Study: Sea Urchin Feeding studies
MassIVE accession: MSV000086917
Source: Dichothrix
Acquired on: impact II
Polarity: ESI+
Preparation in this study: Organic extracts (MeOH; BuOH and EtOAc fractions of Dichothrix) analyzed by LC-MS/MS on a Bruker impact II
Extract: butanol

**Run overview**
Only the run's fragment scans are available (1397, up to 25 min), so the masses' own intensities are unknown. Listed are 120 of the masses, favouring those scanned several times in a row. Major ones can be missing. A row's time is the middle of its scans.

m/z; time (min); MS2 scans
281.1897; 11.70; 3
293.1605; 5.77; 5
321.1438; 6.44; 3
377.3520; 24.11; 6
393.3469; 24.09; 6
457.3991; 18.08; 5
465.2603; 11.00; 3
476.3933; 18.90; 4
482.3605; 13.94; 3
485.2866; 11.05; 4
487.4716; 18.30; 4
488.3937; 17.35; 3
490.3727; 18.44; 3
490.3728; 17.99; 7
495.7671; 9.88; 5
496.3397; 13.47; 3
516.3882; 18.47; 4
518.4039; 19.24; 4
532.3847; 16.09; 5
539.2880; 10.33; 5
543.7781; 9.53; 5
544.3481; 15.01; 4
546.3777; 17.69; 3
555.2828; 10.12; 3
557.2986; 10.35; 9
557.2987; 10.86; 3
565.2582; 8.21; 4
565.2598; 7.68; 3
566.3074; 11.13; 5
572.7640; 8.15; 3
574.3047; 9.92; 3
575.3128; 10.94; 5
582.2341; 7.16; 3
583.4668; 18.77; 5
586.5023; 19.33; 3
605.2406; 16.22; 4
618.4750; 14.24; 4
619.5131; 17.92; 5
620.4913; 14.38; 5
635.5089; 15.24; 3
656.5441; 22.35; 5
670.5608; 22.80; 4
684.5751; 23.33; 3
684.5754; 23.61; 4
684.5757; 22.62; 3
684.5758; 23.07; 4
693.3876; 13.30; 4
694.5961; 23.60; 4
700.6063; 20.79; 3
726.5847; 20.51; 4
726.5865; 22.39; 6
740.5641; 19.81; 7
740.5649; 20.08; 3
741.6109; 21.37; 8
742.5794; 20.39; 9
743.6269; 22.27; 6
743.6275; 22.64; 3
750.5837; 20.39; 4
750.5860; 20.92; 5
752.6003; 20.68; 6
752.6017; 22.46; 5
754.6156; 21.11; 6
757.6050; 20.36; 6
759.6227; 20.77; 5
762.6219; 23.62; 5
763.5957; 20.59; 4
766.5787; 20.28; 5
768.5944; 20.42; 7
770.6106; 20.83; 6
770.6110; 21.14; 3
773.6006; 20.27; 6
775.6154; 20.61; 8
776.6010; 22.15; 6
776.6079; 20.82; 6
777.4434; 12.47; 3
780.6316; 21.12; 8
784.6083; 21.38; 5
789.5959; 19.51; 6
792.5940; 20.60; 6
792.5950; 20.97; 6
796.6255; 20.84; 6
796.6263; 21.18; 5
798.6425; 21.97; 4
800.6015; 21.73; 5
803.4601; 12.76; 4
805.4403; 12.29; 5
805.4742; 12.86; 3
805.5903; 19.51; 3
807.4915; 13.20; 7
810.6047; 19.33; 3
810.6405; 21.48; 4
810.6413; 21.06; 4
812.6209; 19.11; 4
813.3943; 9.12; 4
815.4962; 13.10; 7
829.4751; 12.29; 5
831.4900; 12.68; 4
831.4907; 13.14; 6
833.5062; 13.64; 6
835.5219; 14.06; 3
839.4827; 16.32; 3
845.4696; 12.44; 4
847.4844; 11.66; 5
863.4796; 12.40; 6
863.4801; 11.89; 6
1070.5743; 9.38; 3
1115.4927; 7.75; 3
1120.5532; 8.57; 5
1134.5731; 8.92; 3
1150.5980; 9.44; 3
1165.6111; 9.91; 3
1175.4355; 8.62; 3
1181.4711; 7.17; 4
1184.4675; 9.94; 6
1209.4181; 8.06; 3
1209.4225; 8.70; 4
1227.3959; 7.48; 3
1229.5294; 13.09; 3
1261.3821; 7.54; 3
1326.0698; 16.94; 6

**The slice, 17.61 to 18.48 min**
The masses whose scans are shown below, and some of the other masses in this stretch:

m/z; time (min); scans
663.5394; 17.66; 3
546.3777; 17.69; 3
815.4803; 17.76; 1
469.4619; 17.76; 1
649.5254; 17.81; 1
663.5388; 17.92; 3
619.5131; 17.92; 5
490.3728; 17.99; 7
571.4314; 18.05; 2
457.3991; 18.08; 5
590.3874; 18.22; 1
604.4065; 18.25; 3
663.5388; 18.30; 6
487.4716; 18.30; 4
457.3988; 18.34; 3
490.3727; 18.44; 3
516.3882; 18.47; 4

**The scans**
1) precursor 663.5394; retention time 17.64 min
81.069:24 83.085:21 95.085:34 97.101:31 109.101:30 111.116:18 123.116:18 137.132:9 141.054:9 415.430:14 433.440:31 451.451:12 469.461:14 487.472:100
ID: Likely formula C37H74O9 ([M+H]+, ion C37H75O9+).
Fragment ions: 487.472 = C30H63O4+; 469.461 = C30H61O3+; 451.451 = C30H59O2+; 141.054 = C7H9O3+; 137.132 = C10H17+; 123.116 = C9H15+; 111.116 = C8H15+; 109.101 = C8H13+; 97.101 = C7H13+; 95.085 = C7H11+; 83.085 = C6H11+; 81.069 = C6H9+

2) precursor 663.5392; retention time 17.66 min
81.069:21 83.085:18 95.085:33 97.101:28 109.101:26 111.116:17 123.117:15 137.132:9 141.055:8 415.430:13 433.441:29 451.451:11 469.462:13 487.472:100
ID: Likely formula C37H74O9 ([M+H]+, ion C37H75O9+).
Fragment ions: 487.472 = C30H63O4+; 469.462 = C30H61O3+; 451.451 = C30H59O2+; 141.055 = C7H9O3+; 137.132 = C10H17+; 123.117 = C9H15+; 111.116 = C8H15+; 109.101 = C8H13+; 97.101 = C7H13+; 95.085 = C7H11+; 83.085 = C6H11+; 81.069 = C6H9+

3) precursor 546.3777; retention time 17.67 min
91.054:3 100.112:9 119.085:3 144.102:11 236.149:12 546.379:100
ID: Lipid: LDGTS 22:6 (C32H51NO6, [M+H]+).
Fragment ions: 546.379 = C32H52NO6+ precursor; 236.149 = C10H22NO5+; 144.102 = C7H14NO2+; 119.085 = C9H11+; 100.112 = C6H14N+; 91.054 = C7H7+

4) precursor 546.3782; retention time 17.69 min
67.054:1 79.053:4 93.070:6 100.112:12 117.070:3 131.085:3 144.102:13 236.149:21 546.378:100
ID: [M+H]+ of LDGTS 22:6, C32H51NO6 (rule-based lipid annotation).
Fragment ions: 546.378 = C32H52NO6+ precursor; 236.149 = C10H22NO5+; 144.102 = C7H14NO2+; 131.085 = C10H11+; 117.070 = C9H9+; 100.112 = C6H14N+; 93.070 = C7H9+; 79.053 = C6H7+; 67.054 = C5H7+

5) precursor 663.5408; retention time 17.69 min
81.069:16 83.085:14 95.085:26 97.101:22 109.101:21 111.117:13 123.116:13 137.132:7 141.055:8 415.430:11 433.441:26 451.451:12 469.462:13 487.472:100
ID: Likely formula C37H74O9 ([M+H]+, ion C37H75O9+).
Fragment ions: 487.472 = C30H63O4+; 469.462 = C30H61O3+; 451.451 = C30H59O2+; 141.055 = C7H9O3+; 137.132 = C10H17+; 123.116 = C9H15+; 111.117 = C8H15+; 109.101 = C8H13+; 97.101 = C7H13+; 95.085 = C7H11+; 83.085 = C6H11+; 81.069 = C6H9+

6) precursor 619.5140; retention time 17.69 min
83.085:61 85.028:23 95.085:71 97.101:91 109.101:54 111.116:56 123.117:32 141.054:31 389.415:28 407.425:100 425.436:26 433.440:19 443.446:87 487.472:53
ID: Likely formula C35H70O8 ([M+H]+, ion C35H71O8+).
Fragment ions: 487.472 = C30H63O4+; 443.446 = C28H59O3+; 425.436 = C28H57O2+; 407.425 = C28H55O+; 141.054 = C7H9O3+; 123.117 = C9H15+; 111.116 = C8H15+; 109.101 = C8H13+; 97.101 = C7H13+; 95.085 = C7H11+; 85.028 = C4H5O2+; 83.085 = C6H11+

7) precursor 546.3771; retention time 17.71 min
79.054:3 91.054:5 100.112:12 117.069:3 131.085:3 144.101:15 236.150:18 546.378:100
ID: [M+H]+ of LDGTS 22:6, C32H51NO6 (rule-based lipid annotation).
Fragment ions: 546.378 = C32H52NO6+ precursor; 236.150 = C10H22NO5+; 144.101 = C7H14NO2+; 131.085 = C10H11+; 117.069 = C9H9+; 100.112 = C6H14N+; 91.054 = C7H7+; 79.054 = C6H7+

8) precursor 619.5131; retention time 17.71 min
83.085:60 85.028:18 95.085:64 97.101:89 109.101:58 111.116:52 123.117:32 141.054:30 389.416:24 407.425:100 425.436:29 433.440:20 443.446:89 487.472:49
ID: Likely formula C35H70O8 ([M+H]+, ion C35H71O8+).
Fragment ions: 487.472 = C30H63O4+; 443.446 = C28H59O3+; 425.436 = C28H57O2+; 407.425 = C28H55O+; 141.054 = C7H9O3+; 123.117 = C9H15+; 111.116 = C8H15+; 109.101 = C8H13+; 97.101 = C7H13+; 95.085 = C7H11+; 85.028 = C4H5O2+; 83.085 = C6H11+

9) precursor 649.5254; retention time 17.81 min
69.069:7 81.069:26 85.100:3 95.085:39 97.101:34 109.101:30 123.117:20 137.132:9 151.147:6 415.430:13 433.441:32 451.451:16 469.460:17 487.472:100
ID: [M+H]+ of C36H72O9; a weak lead is 1-(O-glucopyranosyl)-(1,3R,27S,29R)-triacontanetetrol, CC(O)CC(O)CCCCCCCCCCCCCCCCCCCCCCCC(O)CCOC1OC(CO)C(O)C(O)C1O or something close to it. Likely class: Fatty Acyls.
Fragment ions: 487.472 = C30H63O4+; 469.460 = C30H61O3+; 451.451 = C30H59O2+; 151.147 = C11H19+; 137.132 = C10H17+; 123.117 = C9H15+; 109.101 = C8H13+; 97.101 = C7H13+; 95.085 = C7H11+; 81.069 = C6H9+; 69.069 = C5H9+

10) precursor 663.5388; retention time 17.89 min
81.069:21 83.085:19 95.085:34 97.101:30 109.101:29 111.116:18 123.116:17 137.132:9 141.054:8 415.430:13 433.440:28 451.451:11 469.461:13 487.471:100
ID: Likely formula C37H74O9 ([M+H]+, ion C37H75O9+).
Fragment ions: 487.471 = C30H63O4+; 469.461 = C30H61O3+; 451.451 = C30H59O2+; 141.054 = C7H9O3+; 137.132 = C10H17+; 123.116 = C9H15+; 111.116 = C8H15+; 109.101 = C8H13+; 97.101 = C7H13+; 95.085 = C7H11+; 83.085 = C6H11+; 81.069 = C6H9+

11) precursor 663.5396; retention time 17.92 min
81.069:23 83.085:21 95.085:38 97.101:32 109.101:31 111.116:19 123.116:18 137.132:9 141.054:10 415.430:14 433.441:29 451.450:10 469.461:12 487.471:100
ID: Likely formula C37H74O9 ([M+H]+, ion C37H75O9+).
Fragment ions: 487.471 = C30H63O4+; 469.461 = C30H61O3+; 451.450 = C30H59O2+; 141.054 = C7H9O3+; 137.132 = C10H17+; 123.116 = C9H15+; 111.116 = C8H15+; 109.101 = C8H13+; 97.101 = C7H13+; 95.085 = C7H11+; 83.085 = C6H11+; 81.069 = C6H9+

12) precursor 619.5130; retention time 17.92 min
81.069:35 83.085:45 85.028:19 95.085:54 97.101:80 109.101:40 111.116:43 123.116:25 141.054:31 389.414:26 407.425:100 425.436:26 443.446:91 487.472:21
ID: Likely formula C35H70O8 ([M+H]+, ion C35H71O8+).
Fragment ions: 487.472 = C30H63O4+; 443.446 = C28H59O3+; 425.436 = C28H57O2+; 407.425 = C28H55O+; 141.054 = C7H9O3+; 123.116 = C9H15+; 111.116 = C8H15+; 109.101 = C8H13+; 97.101 = C7H13+; 95.085 = C7H11+; 85.028 = C4H5O2+; 83.085 = C6H11+; 81.069 = C6H9+

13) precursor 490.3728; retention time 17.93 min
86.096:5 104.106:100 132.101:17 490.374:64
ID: [M+H]+ of C26H51NO7; a weak lead is LDGCC 16:0, CCCCCCCCCCCCCCCC(=O)OCC(O)COC(OCC[N+](C)(C)C)C(=O)[O-] or something close to it.
Fragment ions: 490.374 = C26H52NO7+ precursor; 132.101 = C6H14NO2+; 104.106 = C5H14NO+; 86.096 = C5H12N+

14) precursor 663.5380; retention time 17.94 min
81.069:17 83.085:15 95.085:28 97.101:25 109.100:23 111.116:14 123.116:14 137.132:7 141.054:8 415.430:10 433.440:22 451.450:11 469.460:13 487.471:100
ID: Likely formula C37H74O9 ([M+H]+, ion C37H75O9+).
Fragment ions: 487.471 = C30H63O4+; 469.460 = C30H61O3+; 451.450 = C30H59O2+; 141.054 = C7H9O3+; 137.132 = C10H17+; 123.116 = C9H15+; 111.116 = C8H15+; 109.100 = C8H13+; 97.101 = C7H13+; 95.085 = C7H11+; 83.085 = C6H11+; 81.069 = C6H9+

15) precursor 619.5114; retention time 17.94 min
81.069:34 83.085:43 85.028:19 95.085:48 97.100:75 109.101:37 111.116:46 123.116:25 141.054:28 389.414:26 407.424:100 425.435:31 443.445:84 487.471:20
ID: Likely formula C35H70O8 ([M+H]+, ion C35H71O8+).
Fragment ions: 487.471 = C30H63O4+; 443.445 = C28H59O3+; 425.435 = C28H57O2+; 407.424 = C28H55O+; 141.054 = C7H9O3+; 123.116 = C9H15+; 111.116 = C8H15+; 109.101 = C8H13+; 97.100 = C7H13+; 95.085 = C7H11+; 85.028 = C4H5O2+; 83.085 = C6H11+; 81.069 = C6H9+

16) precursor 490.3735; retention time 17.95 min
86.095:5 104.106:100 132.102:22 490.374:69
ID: [M+H]+ of C26H51NO7; a weak lead is LDGCC 16:0, CCCCCCCCCCCCCCCC(=O)OCC(O)COC(OCC[N+](C)(C)C)C(=O)[O-] or something close to it.
Fragment ions: 490.374 = C26H52NO7+ precursor; 132.102 = C6H14NO2+; 104.106 = C5H14NO+; 86.095 = C5H12N+

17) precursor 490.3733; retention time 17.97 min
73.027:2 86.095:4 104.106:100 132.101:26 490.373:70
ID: [M+H]+ of C26H51NO7; a weak lead is LDGCC 16:0, CCCCCCCCCCCCCCCC(=O)OCC(O)COC(OCC[N+](C)(C)C)C(=O)[O-] or something close to it.
Fragment ions: 490.373 = C26H52NO7+ precursor; 132.101 = C6H14NO2+; 104.106 = C5H14NO+

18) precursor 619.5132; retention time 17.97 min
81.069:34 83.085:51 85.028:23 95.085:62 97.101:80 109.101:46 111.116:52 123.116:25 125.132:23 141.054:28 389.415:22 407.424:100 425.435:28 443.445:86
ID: Likely formula C35H70O8 ([M+H]+, ion C35H71O8+).
Fragment ions: 443.445 = C28H59O3+; 425.435 = C28H57O2+; 407.424 = C28H55O+; 141.054 = C7H9O3+; 125.132 = C9H17+; 123.116 = C9H15+; 111.116 = C8H15+; 109.101 = C8H13+; 97.101 = C7H13+; 95.085 = C7H11+; 85.028 = C4H5O2+; 83.085 = C6H11+; 81.069 = C6H9+

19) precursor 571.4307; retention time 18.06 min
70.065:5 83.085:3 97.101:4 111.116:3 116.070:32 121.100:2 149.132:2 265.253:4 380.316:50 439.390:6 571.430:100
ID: Candidate ion formulas, none certain: C31H59N2O7+ 0.63. Assuming C31H59N2O7+: fragments: 439.390 C26H51N2O3+, 380.316 C23H42NO3+, 265.253 C18H33O+, 149.132 C11H17+, 121.100 C9H13+, 116.070 C5H10NO2+, 111.116 C8H15+, 97.101 C7H13+, 83.085 C6H11+, 70.065 C4H8N+. Losses from the precursor: C5H8O4 to 439.390.

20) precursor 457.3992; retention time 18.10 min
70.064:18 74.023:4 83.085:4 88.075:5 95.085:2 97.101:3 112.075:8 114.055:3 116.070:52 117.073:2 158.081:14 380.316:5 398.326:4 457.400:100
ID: Candidate ion formulas, none certain: C26H53N2O4+ 0.71. The first would be C26H52N2O4 as [M+H]+. Assuming C26H53N2O4+: fragments: 398.326 C23H44NO4+, 380.316 C23H42NO3+, 158.081 C7H12NO3+, 116.070 C5H10NO2+, 114.055 C5H8NO2+, 112.075 C6H10NO+, 97.101 C7H13+, 88.075 C4H10NO+, 83.085 C6H11+, 74.023 C2H4NO2+, 70.064 C4H8N+.

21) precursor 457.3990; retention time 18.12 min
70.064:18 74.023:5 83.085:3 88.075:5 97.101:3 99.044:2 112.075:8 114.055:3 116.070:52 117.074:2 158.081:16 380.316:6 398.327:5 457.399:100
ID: Candidate ion formulas, none certain: C26H53N2O4+ 0.56. The first would be C26H52N2O4 as [M+H]+. Assuming C26H53N2O4+: fragment formulas: 398.327 C23H44NO4+, 380.316 C23H42NO3+, 158.081 C7H12NO3+, 116.070 C5H10NO2+, 114.055 C5H8NO2+, 112.075 C6H10NO+, 97.101 C7H13+, 88.075 C4H10NO+, 83.085 C6H11+, 74.023 C2H4NO2+, 70.064 C4H8N+.

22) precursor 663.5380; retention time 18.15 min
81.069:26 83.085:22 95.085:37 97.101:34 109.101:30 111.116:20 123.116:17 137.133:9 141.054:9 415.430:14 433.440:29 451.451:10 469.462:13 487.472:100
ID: Likely formula C37H74O9 ([M+H]+, ion C37H75O9+).
Fragment ions: 487.472 = C30H63O4+; 469.462 = C30H61O3+; 451.451 = C30H59O2+; 141.054 = C7H9O3+; 137.133 = C10H17+; 123.116 = C9H15+; 111.116 = C8H15+; 109.101 = C8H13+; 97.101 = C7H13+; 95.085 = C7H11+; 83.085 = C6H11+; 81.069 = C6H9+

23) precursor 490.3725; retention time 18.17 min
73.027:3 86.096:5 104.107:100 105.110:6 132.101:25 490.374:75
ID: [M+H]+ of C26H51NO7; a weak lead is LDGCC 16:0, CCCCCCCCCCCCCCCC(=O)OCC(O)COC(OCC[N+](C)(C)C)C(=O)[O-] or something close to it.
Fragment ions: 490.374 = C26H52NO7+ precursor; 132.101 = C6H14NO2+; 104.107 = C5H14NO+; 86.096 = C5H12N+

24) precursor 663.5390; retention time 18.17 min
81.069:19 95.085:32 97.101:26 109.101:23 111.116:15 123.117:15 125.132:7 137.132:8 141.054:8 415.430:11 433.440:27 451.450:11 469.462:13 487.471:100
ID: Likely formula C37H74O9 ([M+H]+, ion C37H75O9+).
Fragment ions: 487.471 = C30H63O4+; 469.462 = C30H61O3+; 451.450 = C30H59O2+; 141.054 = C7H9O3+; 137.132 = C10H17+; 125.132 = C9H17+; 123.117 = C9H15+; 111.116 = C8H15+; 109.101 = C8H13+; 97.101 = C7H13+; 95.085 = C7H11+; 81.069 = C6H9+

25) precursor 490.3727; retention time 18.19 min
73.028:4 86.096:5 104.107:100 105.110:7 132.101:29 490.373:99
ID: [M+H]+ of C26H51NO7; a weak lead is LDGCC 16:0, CCCCCCCCCCCCCCCC(=O)OCC(O)COC(OCC[N+](C)(C)C)C(=O)[O-] or something close to it.
Fragment ions: 490.373 = C26H52NO7+ precursor; 132.101 = C6H14NO2+; 104.107 = C5H14NO+; 86.096 = C5H12N+

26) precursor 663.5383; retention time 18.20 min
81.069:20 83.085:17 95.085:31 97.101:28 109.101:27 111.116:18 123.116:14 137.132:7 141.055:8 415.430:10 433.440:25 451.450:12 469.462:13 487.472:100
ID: Likely formula C37H74O9 ([M+H]+, ion C37H75O9+).
Fragment ions: 487.472 = C30H63O4+; 469.462 = C30H61O3+; 451.450 = C30H59O2+; 141.055 = C7H9O3+; 137.132 = C10H17+; 123.116 = C9H15+; 111.116 = C8H15+; 109.101 = C8H13+; 97.101 = C7H13+; 95.085 = C7H11+; 83.085 = C6H11+; 81.069 = C6H9+

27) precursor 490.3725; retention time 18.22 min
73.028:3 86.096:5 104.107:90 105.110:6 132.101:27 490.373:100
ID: [M+H]+ of C26H51NO7; a weak lead is LDGCC 16:0, CCCCCCCCCCCCCCCC(=O)OCC(O)COC(OCC[N+](C)(C)C)C(=O)[O-] or something close to it.
Fragment ions: 490.373 = C26H52NO7+ precursor; 132.101 = C6H14NO2+; 104.107 = C5H14NO+; 86.096 = C5H12N+

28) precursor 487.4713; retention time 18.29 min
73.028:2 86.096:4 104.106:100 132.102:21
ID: Small ions: 132.102 C6H14NO2+, 104.106 C5H14NO+. Often a marker: 104.106 (choline); isomers are possible.

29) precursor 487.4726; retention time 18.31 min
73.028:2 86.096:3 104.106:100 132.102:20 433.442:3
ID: Small ions: 132.102 C6H14NO2+, 104.106 C5H14NO+. Often a marker: 104.106 (choline); isomers are possible.

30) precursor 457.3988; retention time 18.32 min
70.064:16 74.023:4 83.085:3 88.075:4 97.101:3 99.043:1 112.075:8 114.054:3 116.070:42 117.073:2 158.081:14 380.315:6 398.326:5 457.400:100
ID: Candidate ion formulas, none certain: C26H53N2O4+ 0.57. The first would be C26H52N2O4 as [M+H]+. Assuming C26H53N2O4+: assigned product ions: 398.326 C23H44NO4+, 380.315 C23H42NO3+, 158.081 C7H12NO3+, 116.070 C5H10NO2+, 114.054 C5H8NO2+, 112.075 C6H10NO+, 97.101 C7H13+, 88.075 C4H10NO+, 83.085 C6H11+, 74.023 C2H4NO2+, 70.064 C4H8N+. Losses from the precursor: C3H9N to 398.326.

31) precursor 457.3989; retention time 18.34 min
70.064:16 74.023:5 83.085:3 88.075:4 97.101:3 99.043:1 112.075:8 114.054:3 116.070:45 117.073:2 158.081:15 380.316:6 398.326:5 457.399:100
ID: Candidate ion formulas, none certain: C26H53N2O4+ 0.57. The first would be C26H52N2O4 as [M+H]+. Assuming C26H53N2O4+: fragments: 398.326 C23H44NO4+, 380.316 C23H42NO3+, 158.081 C7H12NO3+, 116.070 C5H10NO2+, 114.054 C5H8NO2+, 112.075 C6H10NO+, 97.101 C7H13+, 88.075 C4H10NO+, 83.085 C6H11+, 74.023 C2H4NO2+, 70.064 C4H8N+. Losses from the precursor: C3H9N to 398.326.

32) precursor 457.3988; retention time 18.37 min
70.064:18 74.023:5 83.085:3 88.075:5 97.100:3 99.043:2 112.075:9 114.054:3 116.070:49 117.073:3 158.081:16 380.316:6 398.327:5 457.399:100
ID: Candidate ion formulas, none certain: C26H53N2O4+ 0.57. The first would be C26H52N2O4 as [M+H]+. Assuming C26H53N2O4+: peaks explained: 398.327 C23H44NO4+, 380.316 C23H42NO3+, 158.081 C7H12NO3+, 116.070 C5H10NO2+, 114.054 C5H8NO2+, 112.075 C6H10NO+, 97.100 C7H13+, 88.075 C4H10NO+, 83.085 C6H11+, 74.023 C2H4NO2+, 70.064 C4H8N+. Losses from the precursor: C3H9N to 398.327.

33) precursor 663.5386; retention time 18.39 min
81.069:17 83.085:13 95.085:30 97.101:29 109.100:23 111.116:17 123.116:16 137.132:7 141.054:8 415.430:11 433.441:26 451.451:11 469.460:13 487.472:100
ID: Likely formula C37H74O9 ([M+H]+, ion C37H75O9+).
Fragment ions: 487.472 = C30H63O4+; 469.460 = C30H61O3+; 451.451 = C30H59O2+; 141.054 = C7H9O3+; 137.132 = C10H17+; 123.116 = C9H15+; 111.116 = C8H15+; 109.100 = C8H13+; 97.101 = C7H13+; 95.085 = C7H11+; 83.085 = C6H11+; 81.069 = C6H9+

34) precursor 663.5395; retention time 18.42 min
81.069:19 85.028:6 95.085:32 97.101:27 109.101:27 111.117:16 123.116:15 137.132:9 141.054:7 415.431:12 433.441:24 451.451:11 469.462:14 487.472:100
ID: Likely formula C37H74O9 ([M+H]+, ion C37H75O9+).
Fragment ions: 487.472 = C30H63O4+; 469.462 = C30H61O3+; 451.451 = C30H59O2+; 141.054 = C7H9O3+; 137.132 = C10H17+; 123.116 = C9H15+; 111.117 = C8H15+; 109.101 = C8H13+; 97.101 = C7H13+; 95.085 = C7H11+; 85.028 = C4H5O2+; 81.069 = C6H9+

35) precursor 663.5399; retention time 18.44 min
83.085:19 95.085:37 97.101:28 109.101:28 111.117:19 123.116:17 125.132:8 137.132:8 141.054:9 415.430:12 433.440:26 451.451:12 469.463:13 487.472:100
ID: Likely formula C37H74O9 ([M+H]+, ion C37H75O9+).
Fragment ions: 487.472 = C30H63O4+; 469.463 = C30H61O3+; 451.451 = C30H59O2+; 141.054 = C7H9O3+; 137.132 = C10H17+; 125.132 = C9H17+; 123.116 = C9H15+; 111.117 = C8H15+; 109.101 = C8H13+; 97.101 = C7H13+; 95.085 = C7H11+; 83.085 = C6H11+

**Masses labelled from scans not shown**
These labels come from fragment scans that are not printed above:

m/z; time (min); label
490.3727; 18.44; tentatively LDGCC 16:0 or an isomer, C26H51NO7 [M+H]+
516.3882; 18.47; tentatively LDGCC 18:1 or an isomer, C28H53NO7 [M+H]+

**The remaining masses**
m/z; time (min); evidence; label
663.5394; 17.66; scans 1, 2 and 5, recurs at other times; probably C37H74O9 [M+H]+ (perhaps background, or a peak's tail)
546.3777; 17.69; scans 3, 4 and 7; LDGTS 22:6, C32H51NO6 [M+H]+
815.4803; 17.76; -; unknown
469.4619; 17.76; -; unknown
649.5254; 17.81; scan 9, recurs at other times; tentatively 1-(O-glucopyranosyl)-(1,3R,27S,29R)-triacontanetetrol or an isomer, C36H72O9 [M+H]+ (perhaps background, or a peak's tail)
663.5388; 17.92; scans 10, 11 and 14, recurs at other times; probably C37H74O9 [M+H]+ (perhaps background, or a peak's tail)
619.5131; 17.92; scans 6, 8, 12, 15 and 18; probably C35H70O8 [M+H]+
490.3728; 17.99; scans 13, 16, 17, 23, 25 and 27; tentatively LDGCC 16:0 or an isomer, C26H51NO7 [M+H]+
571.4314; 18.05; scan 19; unknown
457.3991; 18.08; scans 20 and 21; unknown
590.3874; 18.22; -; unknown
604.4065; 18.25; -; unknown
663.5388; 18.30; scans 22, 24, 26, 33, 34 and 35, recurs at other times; probably C37H74O9 [M+H]+ (perhaps background, or a peak's tail)
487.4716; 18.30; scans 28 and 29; unknown
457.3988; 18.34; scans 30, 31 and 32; unknown